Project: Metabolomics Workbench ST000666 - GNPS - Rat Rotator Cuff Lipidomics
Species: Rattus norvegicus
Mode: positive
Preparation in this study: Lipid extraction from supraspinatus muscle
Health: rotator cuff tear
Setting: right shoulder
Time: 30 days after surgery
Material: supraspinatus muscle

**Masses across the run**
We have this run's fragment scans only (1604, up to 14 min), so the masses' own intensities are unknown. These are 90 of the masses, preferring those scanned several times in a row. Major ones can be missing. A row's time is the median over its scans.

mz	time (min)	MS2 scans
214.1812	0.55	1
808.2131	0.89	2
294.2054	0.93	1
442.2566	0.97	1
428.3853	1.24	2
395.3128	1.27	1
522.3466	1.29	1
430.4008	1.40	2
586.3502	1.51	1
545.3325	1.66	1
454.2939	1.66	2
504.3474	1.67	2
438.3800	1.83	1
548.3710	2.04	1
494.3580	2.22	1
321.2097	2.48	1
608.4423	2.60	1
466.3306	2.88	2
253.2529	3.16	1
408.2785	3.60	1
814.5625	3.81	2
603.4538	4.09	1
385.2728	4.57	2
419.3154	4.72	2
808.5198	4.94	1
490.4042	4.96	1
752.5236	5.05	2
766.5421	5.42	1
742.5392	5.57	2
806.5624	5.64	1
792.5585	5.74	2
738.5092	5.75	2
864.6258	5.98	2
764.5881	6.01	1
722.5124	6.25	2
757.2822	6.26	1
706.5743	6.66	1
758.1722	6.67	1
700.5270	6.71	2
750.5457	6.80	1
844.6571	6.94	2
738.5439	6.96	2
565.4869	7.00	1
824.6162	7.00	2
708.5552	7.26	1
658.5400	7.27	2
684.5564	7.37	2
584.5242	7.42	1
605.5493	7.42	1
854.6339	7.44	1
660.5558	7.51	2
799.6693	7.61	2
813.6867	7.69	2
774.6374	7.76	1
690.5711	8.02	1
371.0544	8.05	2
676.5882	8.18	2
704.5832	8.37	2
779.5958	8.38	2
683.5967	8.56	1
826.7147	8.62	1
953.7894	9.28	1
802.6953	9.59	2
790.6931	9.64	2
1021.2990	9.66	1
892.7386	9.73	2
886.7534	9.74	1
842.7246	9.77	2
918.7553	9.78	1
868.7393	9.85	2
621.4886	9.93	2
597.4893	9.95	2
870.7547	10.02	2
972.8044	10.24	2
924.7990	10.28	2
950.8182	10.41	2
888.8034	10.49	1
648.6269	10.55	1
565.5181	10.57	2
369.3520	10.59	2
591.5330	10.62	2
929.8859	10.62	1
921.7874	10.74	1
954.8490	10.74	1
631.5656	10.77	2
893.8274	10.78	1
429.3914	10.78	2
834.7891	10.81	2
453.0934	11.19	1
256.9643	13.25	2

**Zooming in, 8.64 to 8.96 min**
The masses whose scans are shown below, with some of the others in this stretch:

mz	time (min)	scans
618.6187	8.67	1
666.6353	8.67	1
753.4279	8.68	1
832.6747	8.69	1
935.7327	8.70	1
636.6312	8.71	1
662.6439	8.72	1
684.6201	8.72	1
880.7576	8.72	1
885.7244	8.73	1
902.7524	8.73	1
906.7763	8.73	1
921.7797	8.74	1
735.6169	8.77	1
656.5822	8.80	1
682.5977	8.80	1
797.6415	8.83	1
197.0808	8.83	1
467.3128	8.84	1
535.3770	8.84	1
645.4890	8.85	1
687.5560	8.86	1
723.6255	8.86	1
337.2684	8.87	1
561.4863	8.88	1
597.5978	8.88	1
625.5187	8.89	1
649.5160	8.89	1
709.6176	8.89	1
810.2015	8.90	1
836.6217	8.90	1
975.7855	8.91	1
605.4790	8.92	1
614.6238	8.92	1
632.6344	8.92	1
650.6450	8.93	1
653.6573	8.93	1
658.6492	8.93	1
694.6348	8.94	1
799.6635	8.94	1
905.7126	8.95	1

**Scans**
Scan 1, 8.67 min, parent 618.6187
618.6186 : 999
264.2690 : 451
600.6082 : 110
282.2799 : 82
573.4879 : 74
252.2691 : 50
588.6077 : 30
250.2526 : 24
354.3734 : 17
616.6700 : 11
Composition C41H80NO2+; not identified further. (p = 1.00).
Peak formulas, by exact mass:
618.6186 C41H80NO2+ (precursor)
600.6082 C41H78NO+ (H2O lost)
588.6077 C40H78NO+ (CH2O lost)
282.2799 C18H36NO+
264.2690 C18H34N+
252.2691 C17H34N+
250.2526 C17H32N+

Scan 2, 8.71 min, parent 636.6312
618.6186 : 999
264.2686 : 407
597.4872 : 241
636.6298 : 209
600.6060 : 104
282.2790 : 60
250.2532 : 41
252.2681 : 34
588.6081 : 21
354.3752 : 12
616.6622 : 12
Lipid: Cer 18:1;O2/23:0 (C41H81NO3, [M+H]+). Double-bond positions are not determined.
Peak formulas, by exact mass:
636.6298 C41H82NO3+ (precursor)
618.6186 C41H80NO2+ (H2O lost)
600.6060 C41H78NO+ (2 H2O lost)
282.2790 C18H36NO+
264.2686 C18H34N+
250.2532 C17H32N+

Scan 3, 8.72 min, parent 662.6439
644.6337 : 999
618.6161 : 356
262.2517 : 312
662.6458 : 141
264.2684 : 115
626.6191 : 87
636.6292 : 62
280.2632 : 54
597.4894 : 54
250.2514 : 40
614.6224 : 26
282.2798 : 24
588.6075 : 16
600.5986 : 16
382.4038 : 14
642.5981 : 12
Ion formula probably C43H84NO3+. (p = 0.76).
Peak formulas, by exact mass:
662.6458 C43H84NO3+ (precursor)
644.6337 C43H82NO2+ (H2O lost)
636.6292 C41H82NO3+ (C2H2 lost)
618.6161 C41H80NO2+ (C2H4O lost)
280.2632 C18H34NO+
264.2684 C18H34N+
262.2517 C18H32N+
250.2514 C17H32N+

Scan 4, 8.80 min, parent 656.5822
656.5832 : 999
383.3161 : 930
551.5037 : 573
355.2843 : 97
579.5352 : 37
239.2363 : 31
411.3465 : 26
C39H78NO6+; most likely C39H74O6 as [M+NH4]+. No structure assigned. (p = 0.99). Class: Glycerolipids.
Peak formulas, by exact mass:
656.5832 C39H78NO6+ (precursor)
579.5352 C37H71O4+ (C2H7NO2 lost)
551.5037 C35H67O4+ (C4H11NO2 lost)
383.3161 C23H43O4+
355.2843 C21H39O4+

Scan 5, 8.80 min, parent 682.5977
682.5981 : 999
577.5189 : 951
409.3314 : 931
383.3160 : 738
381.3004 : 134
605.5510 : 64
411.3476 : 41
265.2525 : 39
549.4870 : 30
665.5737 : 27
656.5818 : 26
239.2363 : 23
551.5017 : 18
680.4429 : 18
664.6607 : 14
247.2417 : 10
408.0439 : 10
[M+NH4]+ of TG 38:1, C41H76O6 (rule-based lipid annotation).
Peak formulas, by exact mass:
682.5981 C41H80NO6+ (precursor)
605.5510 C39H73O4+ (C2H7NO2 lost)
577.5189 C37H69O4+ (C4H11NO2 lost)
411.3476 C25H47O4+
409.3314 C25H45O4+
383.3160 C23H43O4+
381.3004 C23H41O4+
265.2525 C18H33O+

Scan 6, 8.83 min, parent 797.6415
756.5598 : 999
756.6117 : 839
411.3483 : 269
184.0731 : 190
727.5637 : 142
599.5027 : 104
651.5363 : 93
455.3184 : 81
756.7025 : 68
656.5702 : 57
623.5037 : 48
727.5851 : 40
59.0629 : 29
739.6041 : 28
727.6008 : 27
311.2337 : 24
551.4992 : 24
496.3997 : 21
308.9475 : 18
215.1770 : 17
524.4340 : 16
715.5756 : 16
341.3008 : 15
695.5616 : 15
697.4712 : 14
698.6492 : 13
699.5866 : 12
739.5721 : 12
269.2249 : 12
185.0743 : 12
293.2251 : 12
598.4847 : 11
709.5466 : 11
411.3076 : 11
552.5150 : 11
Ion formula probably C49H85N2O6+. Another ion of the same compound would help confirm this. (p = 0.51).
Peak formulas, by exact mass:
756.6117 C47H82NO6+ (C2H3N lost)
727.5851 C46H79O6+ (C3H6N2 lost)
727.5637 C44H75N2O6+ (C5H10 lost)
651.5363 C43H71O4+ (C6H14N2O2 lost)
623.5037 C41H67O4+ (C8H18N2O2 lost)
411.3483 C25H47O4+

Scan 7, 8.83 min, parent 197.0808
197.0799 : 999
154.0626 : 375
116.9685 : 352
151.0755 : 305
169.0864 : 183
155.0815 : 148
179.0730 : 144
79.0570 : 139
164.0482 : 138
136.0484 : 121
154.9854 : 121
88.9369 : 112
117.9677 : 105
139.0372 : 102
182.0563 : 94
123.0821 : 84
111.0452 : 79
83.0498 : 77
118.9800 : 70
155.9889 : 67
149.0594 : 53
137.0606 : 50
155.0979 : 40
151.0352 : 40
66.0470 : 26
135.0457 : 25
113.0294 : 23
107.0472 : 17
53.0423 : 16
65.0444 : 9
C10H13O4+; most likely C10H12O4 as [M+H]+. No structure assigned.

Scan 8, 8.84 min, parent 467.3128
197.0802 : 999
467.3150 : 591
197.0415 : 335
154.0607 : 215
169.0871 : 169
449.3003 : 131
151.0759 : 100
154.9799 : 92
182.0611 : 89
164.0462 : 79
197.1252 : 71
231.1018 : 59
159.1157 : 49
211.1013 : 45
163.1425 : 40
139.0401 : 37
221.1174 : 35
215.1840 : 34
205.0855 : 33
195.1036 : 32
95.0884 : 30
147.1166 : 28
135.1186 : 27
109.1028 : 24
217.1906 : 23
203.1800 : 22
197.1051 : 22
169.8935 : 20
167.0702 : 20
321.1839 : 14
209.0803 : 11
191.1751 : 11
Neutral losses: H2O to 449.3003. Low-mass fragments fit 154.0607 C6H8N3O2+, 151.0759 C9H11O2+. No confident formula. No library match.

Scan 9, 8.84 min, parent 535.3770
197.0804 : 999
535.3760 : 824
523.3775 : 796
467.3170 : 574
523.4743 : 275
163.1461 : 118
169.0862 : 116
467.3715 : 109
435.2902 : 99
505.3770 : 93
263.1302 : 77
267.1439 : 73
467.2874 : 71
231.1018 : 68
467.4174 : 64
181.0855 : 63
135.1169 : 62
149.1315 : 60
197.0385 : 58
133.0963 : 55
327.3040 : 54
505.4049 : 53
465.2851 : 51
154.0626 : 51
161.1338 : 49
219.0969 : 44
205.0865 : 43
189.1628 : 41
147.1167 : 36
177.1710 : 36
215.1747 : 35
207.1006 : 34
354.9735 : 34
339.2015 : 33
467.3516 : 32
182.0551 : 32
Low-mass fragments fit 149.1315 C11H17+, 135.1169 C10H15+, 133.0963 C5H13N2O2+. No confident formula. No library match.

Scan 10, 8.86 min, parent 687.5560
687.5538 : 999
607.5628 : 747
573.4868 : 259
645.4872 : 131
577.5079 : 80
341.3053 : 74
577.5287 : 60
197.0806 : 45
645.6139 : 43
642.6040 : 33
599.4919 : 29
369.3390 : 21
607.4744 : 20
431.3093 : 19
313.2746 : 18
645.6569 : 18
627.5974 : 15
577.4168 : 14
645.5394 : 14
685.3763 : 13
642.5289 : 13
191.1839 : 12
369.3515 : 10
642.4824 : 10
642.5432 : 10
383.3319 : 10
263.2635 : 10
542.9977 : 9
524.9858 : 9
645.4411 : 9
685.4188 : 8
Ion formula probably C41H76NaO6+. This scan alone may not settle the call.

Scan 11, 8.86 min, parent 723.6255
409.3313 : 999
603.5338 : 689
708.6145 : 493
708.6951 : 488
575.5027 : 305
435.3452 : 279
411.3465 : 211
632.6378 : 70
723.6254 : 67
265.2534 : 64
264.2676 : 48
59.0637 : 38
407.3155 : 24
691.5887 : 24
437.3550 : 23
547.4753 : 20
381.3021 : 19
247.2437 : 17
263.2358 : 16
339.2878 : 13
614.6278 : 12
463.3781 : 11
Ion formula probably C43H83N2O6+. Another ion of the same compound would help confirm this. (p = 0.86).
Peak formulas, by exact mass:
723.6254 C43H83N2O6+ (precursor)
575.5027 C37H67O4+ (C6H16N2O2 lost)
411.3465 C25H47O4+
409.3313 C25H45O4+
265.2534 C18H33O+
264.2676 C18H34N+

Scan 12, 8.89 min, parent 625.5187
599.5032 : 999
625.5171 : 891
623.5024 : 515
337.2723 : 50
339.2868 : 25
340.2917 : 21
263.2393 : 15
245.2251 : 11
Ion formula probably C41H69O4+.
Peak formulas, by exact mass:
625.5171 C41H69O4+ (precursor)
599.5032 C39H67O4+ (C2H2 lost)
337.2723 C21H37O3+

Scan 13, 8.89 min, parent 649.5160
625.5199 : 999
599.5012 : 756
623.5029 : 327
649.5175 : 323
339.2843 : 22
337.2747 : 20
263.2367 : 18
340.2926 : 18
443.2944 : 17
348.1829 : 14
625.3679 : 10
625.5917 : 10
Reads as inorganic or metal-containing ion. (p = 0.80)

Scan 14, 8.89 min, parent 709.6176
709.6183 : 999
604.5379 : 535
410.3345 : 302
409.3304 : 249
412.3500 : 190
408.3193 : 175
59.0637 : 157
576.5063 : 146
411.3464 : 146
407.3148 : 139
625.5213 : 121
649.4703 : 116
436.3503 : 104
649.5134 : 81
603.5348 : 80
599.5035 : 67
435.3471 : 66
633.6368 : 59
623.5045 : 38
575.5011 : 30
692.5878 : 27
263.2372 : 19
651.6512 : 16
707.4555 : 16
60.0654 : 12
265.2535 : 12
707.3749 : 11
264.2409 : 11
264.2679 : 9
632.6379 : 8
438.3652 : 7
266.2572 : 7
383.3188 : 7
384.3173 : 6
Ion formula probably C43H82NO6+. What was isolated is the M+1 isotope of that ion.

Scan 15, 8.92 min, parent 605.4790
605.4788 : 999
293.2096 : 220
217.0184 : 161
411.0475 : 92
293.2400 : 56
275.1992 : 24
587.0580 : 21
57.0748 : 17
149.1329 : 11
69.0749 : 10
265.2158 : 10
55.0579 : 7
Ion formula probably C37H65O6+.

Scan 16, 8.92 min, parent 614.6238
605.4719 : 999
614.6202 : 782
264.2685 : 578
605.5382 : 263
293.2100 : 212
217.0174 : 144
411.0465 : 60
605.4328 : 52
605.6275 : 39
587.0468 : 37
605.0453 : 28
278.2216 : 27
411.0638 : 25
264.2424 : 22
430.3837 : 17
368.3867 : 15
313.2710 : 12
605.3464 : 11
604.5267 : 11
Ion formula probably C42H80NO+. Another ion of the same compound would help confirm this. Much of the strong signal is not assigned to this ion.

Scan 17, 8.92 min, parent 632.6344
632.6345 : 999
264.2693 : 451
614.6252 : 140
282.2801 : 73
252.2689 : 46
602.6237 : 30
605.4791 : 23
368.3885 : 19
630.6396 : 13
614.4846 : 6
Composition C42H82NO2+; not identified further. (p = 1.00).
Peak formulas, by exact mass:
632.6345 C42H82NO2+ (precursor)
614.6252 C42H80NO+ (H2O lost)
602.6237 C41H80NO+ (CH2O lost)
368.3885 C24H50NO+
282.2801 C18H36NO+
264.2693 C18H34N+
252.2689 C17H34N+

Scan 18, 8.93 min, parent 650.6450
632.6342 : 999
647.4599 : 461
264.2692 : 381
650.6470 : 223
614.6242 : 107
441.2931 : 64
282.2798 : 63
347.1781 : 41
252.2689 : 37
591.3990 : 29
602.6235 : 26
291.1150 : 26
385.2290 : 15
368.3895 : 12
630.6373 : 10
The fragments point to ceramide: Cer 18:1;O2/24:0, C42H83NO3, [M+H]+.
Peak formulas, by exact mass:
650.6470 C42H84NO3+ (precursor)
632.6342 C42H82NO2+ (H2O lost)
614.6242 C42H80NO+ (2 H2O lost)
282.2798 C18H36NO+
264.2692 C18H34N+

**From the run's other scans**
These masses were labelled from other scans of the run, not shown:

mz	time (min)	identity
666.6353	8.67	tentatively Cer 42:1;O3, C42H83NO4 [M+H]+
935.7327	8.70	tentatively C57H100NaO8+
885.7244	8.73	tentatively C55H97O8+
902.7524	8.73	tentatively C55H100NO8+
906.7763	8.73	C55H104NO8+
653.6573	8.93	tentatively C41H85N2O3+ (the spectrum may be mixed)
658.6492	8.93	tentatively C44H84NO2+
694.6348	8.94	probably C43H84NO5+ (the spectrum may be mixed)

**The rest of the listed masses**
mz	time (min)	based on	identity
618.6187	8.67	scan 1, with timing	probably [M+H-H2O]+ of the molecule that gives 636.6312 (Cer 18:1;O2/23:0)
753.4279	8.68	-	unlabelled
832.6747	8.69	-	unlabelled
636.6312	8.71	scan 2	Cer 18:1;O2/23:0, C41H81NO3 [M+H]+
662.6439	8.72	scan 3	tentatively C43H84NO3+
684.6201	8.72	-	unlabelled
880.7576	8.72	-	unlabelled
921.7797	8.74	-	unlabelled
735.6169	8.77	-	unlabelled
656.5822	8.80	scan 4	probably C39H74O6 [M+NH4]+
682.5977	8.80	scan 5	TG 38:1, C41H76O6 [M+NH4]+
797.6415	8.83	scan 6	tentatively C49H85N2O6+
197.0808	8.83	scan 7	probably C10H12O4 [M+H]+
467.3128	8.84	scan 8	unlabelled
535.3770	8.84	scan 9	unlabelled
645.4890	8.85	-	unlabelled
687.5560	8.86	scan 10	tentatively C41H76NaO6+
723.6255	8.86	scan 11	tentatively C43H83N2O6+
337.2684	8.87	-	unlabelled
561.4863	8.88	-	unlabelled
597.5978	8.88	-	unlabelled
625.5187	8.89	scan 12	tentatively C41H69O4+
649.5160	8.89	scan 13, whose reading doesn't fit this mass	unlabelled
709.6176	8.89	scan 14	perhaps an isotope peak of C43H82NO6+
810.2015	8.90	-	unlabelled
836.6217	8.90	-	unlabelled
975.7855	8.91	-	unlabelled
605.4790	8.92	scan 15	tentatively C37H65O6+
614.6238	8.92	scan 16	tentatively C42H80NO+ (the spectrum may be mixed)
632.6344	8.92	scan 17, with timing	probably [M+H-H2O]+ of the molecule that gives 650.6450 (Cer 18:1;O2/24:0)
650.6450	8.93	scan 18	Cer 18:1;O2/24:0, C42H83NO3 [M+H]+
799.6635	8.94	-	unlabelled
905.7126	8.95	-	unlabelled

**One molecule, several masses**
- At 8.71 min, 2 masses probably come from one molecule, Cer 18:1;O2/23:0 (C41H81NO3): 636.6312 [M+H]+ and 618.6187 [M+H-H2O]+.
- At 8.93 min, 2 masses probably come from one molecule, Cer 18:1;O2/24:0 (C42H83NO3): 650.6450 [M+H]+ and 632.6344 [M+H-H2O]+.